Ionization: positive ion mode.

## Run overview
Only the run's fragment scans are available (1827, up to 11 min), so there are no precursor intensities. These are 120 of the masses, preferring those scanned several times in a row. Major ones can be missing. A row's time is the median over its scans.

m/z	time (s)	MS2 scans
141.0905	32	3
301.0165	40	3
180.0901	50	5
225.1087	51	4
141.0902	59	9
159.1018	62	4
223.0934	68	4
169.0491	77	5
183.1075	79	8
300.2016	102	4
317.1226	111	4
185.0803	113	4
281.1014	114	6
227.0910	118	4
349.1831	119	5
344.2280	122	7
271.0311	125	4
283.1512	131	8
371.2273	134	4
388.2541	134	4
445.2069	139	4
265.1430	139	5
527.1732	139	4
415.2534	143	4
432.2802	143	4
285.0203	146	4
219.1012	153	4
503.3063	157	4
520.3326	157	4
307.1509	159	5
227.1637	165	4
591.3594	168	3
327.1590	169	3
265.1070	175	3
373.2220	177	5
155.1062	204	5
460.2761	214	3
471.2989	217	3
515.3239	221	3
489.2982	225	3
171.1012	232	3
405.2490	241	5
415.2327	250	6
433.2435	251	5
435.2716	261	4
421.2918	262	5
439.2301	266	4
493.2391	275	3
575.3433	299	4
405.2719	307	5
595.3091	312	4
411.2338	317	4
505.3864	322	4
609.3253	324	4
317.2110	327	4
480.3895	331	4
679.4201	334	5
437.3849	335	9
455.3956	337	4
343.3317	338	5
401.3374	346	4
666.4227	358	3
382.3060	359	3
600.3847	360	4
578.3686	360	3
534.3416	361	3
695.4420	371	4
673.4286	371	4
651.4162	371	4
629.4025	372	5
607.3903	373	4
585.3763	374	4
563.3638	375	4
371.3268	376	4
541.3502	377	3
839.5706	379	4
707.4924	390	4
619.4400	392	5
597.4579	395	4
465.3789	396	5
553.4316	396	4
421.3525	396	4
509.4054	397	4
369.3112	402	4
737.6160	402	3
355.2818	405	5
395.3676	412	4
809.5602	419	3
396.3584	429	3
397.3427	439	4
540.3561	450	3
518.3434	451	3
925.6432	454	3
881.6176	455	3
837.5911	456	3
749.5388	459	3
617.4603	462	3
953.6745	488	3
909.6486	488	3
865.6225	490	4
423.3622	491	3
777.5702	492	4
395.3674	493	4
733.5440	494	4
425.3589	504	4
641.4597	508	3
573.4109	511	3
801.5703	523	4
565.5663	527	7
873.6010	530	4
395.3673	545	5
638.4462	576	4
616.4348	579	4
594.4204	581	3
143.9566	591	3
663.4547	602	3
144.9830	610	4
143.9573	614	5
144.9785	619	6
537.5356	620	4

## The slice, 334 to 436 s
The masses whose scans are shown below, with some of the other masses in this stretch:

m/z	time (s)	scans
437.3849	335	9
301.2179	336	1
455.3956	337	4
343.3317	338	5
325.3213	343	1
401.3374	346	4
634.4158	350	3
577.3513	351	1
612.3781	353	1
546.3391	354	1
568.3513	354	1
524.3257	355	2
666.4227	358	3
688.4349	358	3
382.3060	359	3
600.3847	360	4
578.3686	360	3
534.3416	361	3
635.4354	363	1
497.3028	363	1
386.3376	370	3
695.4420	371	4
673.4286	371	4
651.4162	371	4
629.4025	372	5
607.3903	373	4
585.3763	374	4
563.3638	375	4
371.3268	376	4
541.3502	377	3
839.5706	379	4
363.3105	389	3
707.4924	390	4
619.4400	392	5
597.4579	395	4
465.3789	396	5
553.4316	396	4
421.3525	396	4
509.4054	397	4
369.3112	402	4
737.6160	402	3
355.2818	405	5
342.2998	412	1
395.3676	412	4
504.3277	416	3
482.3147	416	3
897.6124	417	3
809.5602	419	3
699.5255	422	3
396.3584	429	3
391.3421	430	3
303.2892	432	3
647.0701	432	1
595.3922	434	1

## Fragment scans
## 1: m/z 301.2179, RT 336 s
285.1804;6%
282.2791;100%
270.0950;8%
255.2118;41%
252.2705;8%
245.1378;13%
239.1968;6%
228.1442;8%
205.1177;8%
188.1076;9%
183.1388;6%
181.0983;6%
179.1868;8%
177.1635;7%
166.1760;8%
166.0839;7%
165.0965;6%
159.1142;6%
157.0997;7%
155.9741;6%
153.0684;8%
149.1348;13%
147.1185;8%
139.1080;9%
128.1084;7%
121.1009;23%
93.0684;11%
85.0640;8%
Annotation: Precursor loses CH2O2 to 255.2118. Fragments with one fitting formula: 121.1009 C9H13+. No confident formula. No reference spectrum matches.

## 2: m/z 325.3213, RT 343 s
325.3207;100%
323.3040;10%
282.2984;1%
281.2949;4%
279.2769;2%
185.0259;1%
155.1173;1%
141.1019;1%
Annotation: Ion C20H41N2O+, likely [M+H]+ of C20H40N2O; structure open.

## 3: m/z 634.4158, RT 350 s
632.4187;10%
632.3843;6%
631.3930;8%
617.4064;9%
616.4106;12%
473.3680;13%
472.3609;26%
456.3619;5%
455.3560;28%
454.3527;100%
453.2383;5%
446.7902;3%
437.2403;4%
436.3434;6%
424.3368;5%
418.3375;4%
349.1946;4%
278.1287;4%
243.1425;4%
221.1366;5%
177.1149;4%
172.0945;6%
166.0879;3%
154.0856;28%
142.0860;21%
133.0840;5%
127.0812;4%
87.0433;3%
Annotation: Precursor loses C6H10O5 to 472.3609, C6H12O6 to 454.3527. Fragments with one fitting formula: 154.0856 C8H12NO2+, 142.0860 C7H12NO2+. No confident formula. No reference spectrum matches.

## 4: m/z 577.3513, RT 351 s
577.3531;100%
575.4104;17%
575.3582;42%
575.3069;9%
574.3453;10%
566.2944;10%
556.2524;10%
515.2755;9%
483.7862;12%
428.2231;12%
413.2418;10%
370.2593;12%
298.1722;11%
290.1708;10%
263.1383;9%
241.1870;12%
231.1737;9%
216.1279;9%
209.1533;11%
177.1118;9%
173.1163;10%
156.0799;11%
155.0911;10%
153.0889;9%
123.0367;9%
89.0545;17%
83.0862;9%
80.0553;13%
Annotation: Fragments with one fitting formula: 156.0799 C11H10N+. No confident formula. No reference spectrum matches.

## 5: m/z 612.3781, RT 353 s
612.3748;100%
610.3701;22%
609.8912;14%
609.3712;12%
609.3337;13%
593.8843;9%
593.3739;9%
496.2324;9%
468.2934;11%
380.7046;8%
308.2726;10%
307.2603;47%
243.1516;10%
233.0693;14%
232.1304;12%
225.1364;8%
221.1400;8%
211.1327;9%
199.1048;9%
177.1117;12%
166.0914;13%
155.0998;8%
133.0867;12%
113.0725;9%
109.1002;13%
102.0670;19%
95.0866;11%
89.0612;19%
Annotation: Fragments with one fitting formula: 109.1002 C8H13+. No confident formula. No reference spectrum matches.

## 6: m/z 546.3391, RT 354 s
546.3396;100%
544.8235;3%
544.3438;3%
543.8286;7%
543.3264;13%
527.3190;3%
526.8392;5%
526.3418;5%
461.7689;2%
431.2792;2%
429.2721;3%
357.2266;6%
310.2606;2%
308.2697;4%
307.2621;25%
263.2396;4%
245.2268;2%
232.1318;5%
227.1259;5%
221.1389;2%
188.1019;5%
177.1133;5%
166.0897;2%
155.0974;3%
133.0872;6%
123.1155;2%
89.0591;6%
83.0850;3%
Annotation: Fragments with one fitting formula: 89.0591 C4H9O2+, 83.0850 C6H11+. Commonly read as 89.0591 (polyethylene glycol unit), though other structures fit. No confident formula. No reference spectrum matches.

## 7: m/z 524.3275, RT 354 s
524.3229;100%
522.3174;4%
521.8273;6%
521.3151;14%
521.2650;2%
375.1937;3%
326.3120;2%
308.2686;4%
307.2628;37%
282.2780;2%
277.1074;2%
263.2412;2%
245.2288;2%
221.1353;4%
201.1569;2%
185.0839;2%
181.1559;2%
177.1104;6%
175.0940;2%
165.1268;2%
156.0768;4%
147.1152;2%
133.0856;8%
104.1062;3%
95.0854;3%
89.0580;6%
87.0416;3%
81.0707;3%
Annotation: Fragments with one fitting formula: 165.1268 C11H17O+, 133.0856 C6H13O3+, 104.1062 C5H14NO+, 95.0854 C7H11+. Commonly read as 133.0856 (polyethylene glycol unit), though other structures fit. No confident formula. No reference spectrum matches.

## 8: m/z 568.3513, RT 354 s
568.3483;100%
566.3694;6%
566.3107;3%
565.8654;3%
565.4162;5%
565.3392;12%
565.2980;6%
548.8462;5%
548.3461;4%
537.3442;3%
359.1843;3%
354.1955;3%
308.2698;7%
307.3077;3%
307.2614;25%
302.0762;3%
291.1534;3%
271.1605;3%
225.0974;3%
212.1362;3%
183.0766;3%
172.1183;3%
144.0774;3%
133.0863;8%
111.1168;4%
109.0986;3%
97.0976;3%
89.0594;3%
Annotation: Fragments with one fitting formula: 172.1183 C6H14N5O+, 111.1168 C8H15+, 89.0594 C4H9O2+. No confident formula. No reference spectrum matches.

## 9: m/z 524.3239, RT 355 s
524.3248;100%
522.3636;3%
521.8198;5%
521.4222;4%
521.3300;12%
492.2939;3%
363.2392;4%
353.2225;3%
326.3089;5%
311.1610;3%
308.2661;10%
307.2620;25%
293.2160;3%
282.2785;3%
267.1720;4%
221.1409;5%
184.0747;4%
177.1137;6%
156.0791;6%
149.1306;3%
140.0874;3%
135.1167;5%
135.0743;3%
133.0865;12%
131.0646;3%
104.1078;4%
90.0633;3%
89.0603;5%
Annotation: Fragments with one fitting formula: 135.1167 C10H15+. No confident formula. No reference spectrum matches.

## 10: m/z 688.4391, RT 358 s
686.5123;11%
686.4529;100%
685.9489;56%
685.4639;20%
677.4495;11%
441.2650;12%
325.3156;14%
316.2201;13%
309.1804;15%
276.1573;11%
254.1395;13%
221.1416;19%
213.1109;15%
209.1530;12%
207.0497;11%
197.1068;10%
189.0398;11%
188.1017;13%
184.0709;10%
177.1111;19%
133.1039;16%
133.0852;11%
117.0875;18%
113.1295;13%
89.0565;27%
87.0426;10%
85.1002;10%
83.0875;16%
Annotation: Fragments with one fitting formula: 85.1002 C6H13+. No confident formula. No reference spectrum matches.

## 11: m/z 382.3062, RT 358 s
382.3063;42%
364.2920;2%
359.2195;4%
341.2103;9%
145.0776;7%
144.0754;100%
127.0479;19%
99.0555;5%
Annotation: Tentative composition C21H40N3O3+. This scan alone may not settle the call.
Assigned peaks:
99.0555 = C4H7N2O+
144.0754 = C5H10N3O2+
382.3063 = precursor

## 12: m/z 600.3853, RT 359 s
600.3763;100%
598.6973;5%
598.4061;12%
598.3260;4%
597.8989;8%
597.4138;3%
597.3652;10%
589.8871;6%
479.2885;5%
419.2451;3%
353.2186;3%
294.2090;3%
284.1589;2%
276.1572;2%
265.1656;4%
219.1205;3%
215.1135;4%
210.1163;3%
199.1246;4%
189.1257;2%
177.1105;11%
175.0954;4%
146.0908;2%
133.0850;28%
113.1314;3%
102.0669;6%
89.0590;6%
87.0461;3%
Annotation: Fragments with one fitting formula: 113.1314 C8H17+, 89.0590 C4H9O2+. Commonly read as 89.0590 (polyethylene glycol unit), though other structures fit. No confident formula. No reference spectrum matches.

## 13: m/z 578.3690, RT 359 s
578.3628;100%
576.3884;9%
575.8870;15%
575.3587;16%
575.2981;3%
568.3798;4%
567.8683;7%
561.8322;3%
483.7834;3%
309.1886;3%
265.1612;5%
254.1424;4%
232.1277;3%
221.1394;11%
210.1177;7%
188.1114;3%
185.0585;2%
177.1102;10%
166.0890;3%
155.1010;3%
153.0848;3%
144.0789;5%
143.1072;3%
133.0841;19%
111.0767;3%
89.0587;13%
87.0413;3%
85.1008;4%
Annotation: Fragments with one fitting formula: 89.0587 C4H9O2+, 85.1008 C6H13+. Commonly read as 89.0587 (polyethylene glycol unit), though other structures fit. No confident formula. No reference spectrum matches.

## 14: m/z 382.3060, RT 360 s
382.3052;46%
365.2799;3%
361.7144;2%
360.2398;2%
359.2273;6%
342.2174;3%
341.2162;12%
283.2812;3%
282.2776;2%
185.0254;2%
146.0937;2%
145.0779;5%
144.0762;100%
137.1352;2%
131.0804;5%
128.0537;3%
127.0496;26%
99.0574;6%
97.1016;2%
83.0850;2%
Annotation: Tentative composition C21H40N3O3+. This scan alone may not settle the call.
Assigned peaks:
127.0496 = C5H7N2O2+
131.0804 = C5H11N2O2+
144.0762 = C5H10N3O2+
382.3052 = precursor

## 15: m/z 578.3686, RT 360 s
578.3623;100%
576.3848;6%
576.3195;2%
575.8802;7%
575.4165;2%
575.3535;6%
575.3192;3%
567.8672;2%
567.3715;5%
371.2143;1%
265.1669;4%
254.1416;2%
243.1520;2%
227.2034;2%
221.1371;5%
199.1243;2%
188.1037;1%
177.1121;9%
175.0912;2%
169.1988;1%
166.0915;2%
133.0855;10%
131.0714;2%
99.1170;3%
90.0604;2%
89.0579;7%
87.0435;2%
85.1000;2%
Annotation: Fragments with one fitting formula: 133.0855 C6H13O3+, 99.1170 C7H15+, 87.0435 C4H7O2+. Commonly read as 133.0855 (polyethylene glycol unit), though other structures fit. No confident formula. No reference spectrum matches.

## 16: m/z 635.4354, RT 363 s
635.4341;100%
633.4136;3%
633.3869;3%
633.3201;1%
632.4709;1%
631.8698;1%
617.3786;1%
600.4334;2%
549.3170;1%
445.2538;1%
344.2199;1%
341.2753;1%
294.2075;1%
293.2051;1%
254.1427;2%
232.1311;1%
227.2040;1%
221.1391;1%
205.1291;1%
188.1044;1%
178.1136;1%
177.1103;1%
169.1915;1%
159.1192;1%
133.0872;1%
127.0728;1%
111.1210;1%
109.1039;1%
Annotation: Tentative composition C31H64NaO11+. This ion alone may not settle the call.

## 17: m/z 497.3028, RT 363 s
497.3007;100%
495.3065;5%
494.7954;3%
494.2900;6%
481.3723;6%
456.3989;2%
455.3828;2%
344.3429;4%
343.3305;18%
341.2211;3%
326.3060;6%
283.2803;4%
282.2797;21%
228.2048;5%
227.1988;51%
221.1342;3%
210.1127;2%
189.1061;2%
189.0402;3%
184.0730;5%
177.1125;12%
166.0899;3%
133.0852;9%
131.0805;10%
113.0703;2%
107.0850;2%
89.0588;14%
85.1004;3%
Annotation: Fragments with one fitting formula: 131.0805 C5H11N2O2+, 89.0588 C4H9O2+, 85.1004 C6H13+. Commonly read as 89.0588 (polyethylene glycol unit), though other structures fit. No confident formula. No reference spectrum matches.

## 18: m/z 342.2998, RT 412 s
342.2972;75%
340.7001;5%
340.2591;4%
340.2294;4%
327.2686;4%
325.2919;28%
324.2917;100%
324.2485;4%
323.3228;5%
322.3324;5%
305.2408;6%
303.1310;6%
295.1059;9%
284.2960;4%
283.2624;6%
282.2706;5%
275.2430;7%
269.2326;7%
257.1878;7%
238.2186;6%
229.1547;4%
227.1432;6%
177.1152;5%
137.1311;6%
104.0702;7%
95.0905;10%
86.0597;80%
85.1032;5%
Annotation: Tentative composition C20H40NO3+. This scan alone may not settle the call.

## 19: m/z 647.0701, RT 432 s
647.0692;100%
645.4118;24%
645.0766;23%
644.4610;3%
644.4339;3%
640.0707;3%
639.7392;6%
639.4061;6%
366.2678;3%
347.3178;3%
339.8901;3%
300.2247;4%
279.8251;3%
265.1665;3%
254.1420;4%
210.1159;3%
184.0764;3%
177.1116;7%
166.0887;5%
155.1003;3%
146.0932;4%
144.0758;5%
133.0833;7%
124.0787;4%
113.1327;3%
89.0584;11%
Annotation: Fragments with one fitting formula: 144.0758 C5H10N3O2+, 113.1327 C8H17+. No confident formula. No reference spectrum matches.

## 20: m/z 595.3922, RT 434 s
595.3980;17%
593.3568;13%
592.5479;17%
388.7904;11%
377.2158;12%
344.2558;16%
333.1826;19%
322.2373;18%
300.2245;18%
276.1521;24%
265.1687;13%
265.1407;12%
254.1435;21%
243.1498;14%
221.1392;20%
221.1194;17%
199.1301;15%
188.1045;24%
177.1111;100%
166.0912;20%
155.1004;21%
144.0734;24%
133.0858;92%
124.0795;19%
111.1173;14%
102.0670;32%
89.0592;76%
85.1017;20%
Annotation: Fragments with one fitting formula: 133.0858 C6H13O3+, 89.0592 C4H9O2+. Commonly read as 133.0858 (polyethylene glycol unit), 89.0592 (polyethylene glycol unit), though other structures fit. No confident formula. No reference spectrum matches.

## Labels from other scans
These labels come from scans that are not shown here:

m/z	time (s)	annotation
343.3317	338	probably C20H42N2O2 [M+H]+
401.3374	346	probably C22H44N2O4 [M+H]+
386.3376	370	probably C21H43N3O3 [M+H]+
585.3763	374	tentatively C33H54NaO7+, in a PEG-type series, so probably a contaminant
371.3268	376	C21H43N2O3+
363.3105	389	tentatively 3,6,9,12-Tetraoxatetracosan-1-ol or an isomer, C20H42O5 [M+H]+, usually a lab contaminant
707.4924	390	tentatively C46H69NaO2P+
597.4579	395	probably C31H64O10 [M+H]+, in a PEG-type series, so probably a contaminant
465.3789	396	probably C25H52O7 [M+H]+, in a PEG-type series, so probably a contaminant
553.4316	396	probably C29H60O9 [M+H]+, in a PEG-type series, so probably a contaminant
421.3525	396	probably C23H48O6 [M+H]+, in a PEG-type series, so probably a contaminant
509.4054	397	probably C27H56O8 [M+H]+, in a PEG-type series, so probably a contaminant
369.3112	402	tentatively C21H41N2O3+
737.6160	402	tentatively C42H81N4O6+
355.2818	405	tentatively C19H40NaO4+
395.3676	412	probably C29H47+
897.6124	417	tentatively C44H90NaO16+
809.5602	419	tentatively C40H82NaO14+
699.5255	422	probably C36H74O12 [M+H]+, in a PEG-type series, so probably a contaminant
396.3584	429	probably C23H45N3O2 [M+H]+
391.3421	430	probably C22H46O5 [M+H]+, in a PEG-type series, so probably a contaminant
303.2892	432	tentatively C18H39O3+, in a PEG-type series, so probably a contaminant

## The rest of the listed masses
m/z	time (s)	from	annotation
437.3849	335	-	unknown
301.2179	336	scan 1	unknown
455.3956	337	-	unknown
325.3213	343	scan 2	probably C20H40N2O [M+H]+
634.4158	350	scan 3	unknown
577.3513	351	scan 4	unknown
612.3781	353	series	likely a PEG-type polymer or detergent, in a series 44.026 Da apart in neutral mass
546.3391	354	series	likely a PEG-type polymer or detergent, in a series 44.026 Da apart in neutral mass
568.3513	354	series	likely a PEG-type polymer or detergent, in a series 44.026 Da apart in neutral mass
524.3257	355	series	likely a PEG-type polymer or detergent, in a series 44.026 Da apart in neutral mass
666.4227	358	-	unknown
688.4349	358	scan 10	unknown
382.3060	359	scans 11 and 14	tentatively C21H40N3O3+
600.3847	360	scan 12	unknown
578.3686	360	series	likely a PEG-type polymer or detergent, in a series 44.026 Da apart in neutral mass
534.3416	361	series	likely a PEG-type polymer or detergent, in a series 44.026 Da apart in neutral mass
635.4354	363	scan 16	tentatively C31H64NaO11+
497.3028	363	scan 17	unknown
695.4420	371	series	likely a PEG-type polymer or detergent, in a series 44.026 Da apart in neutral mass
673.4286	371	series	likely a PEG-type polymer or detergent, in a series 44.026 Da apart in neutral mass
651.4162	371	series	likely a PEG-type polymer or detergent, in a series 44.026 Da apart in neutral mass
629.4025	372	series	likely a PEG-type polymer or detergent, in a series 44.026 Da apart in neutral mass
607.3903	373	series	likely a PEG-type polymer or detergent, in a series 44.026 Da apart in neutral mass
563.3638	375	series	likely a PEG-type polymer or detergent, in a series 44.026 Da apart in neutral mass
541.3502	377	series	likely a PEG-type polymer or detergent, in a series 44.026 Da apart in neutral mass
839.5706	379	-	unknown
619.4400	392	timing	probably [M+Na]+ of the molecule that gives 597.4579 (C31H64O10), in a PEG-type series, so probably a contaminant
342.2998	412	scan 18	tentatively C20H40NO3+
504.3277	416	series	likely a PEG-type polymer or detergent, in a series 44.026 Da apart in neutral mass
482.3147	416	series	likely a PEG-type polymer or detergent, in a series 44.026 Da apart in neutral mass
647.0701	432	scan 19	unknown
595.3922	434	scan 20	unknown

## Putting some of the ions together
- At 395 s, 2 masses probably come from one molecule, C31H64O10, in a PEG-type series, so probably a contaminant: 597.4579 [M+H]+ and 619.4400 [M+Na]+.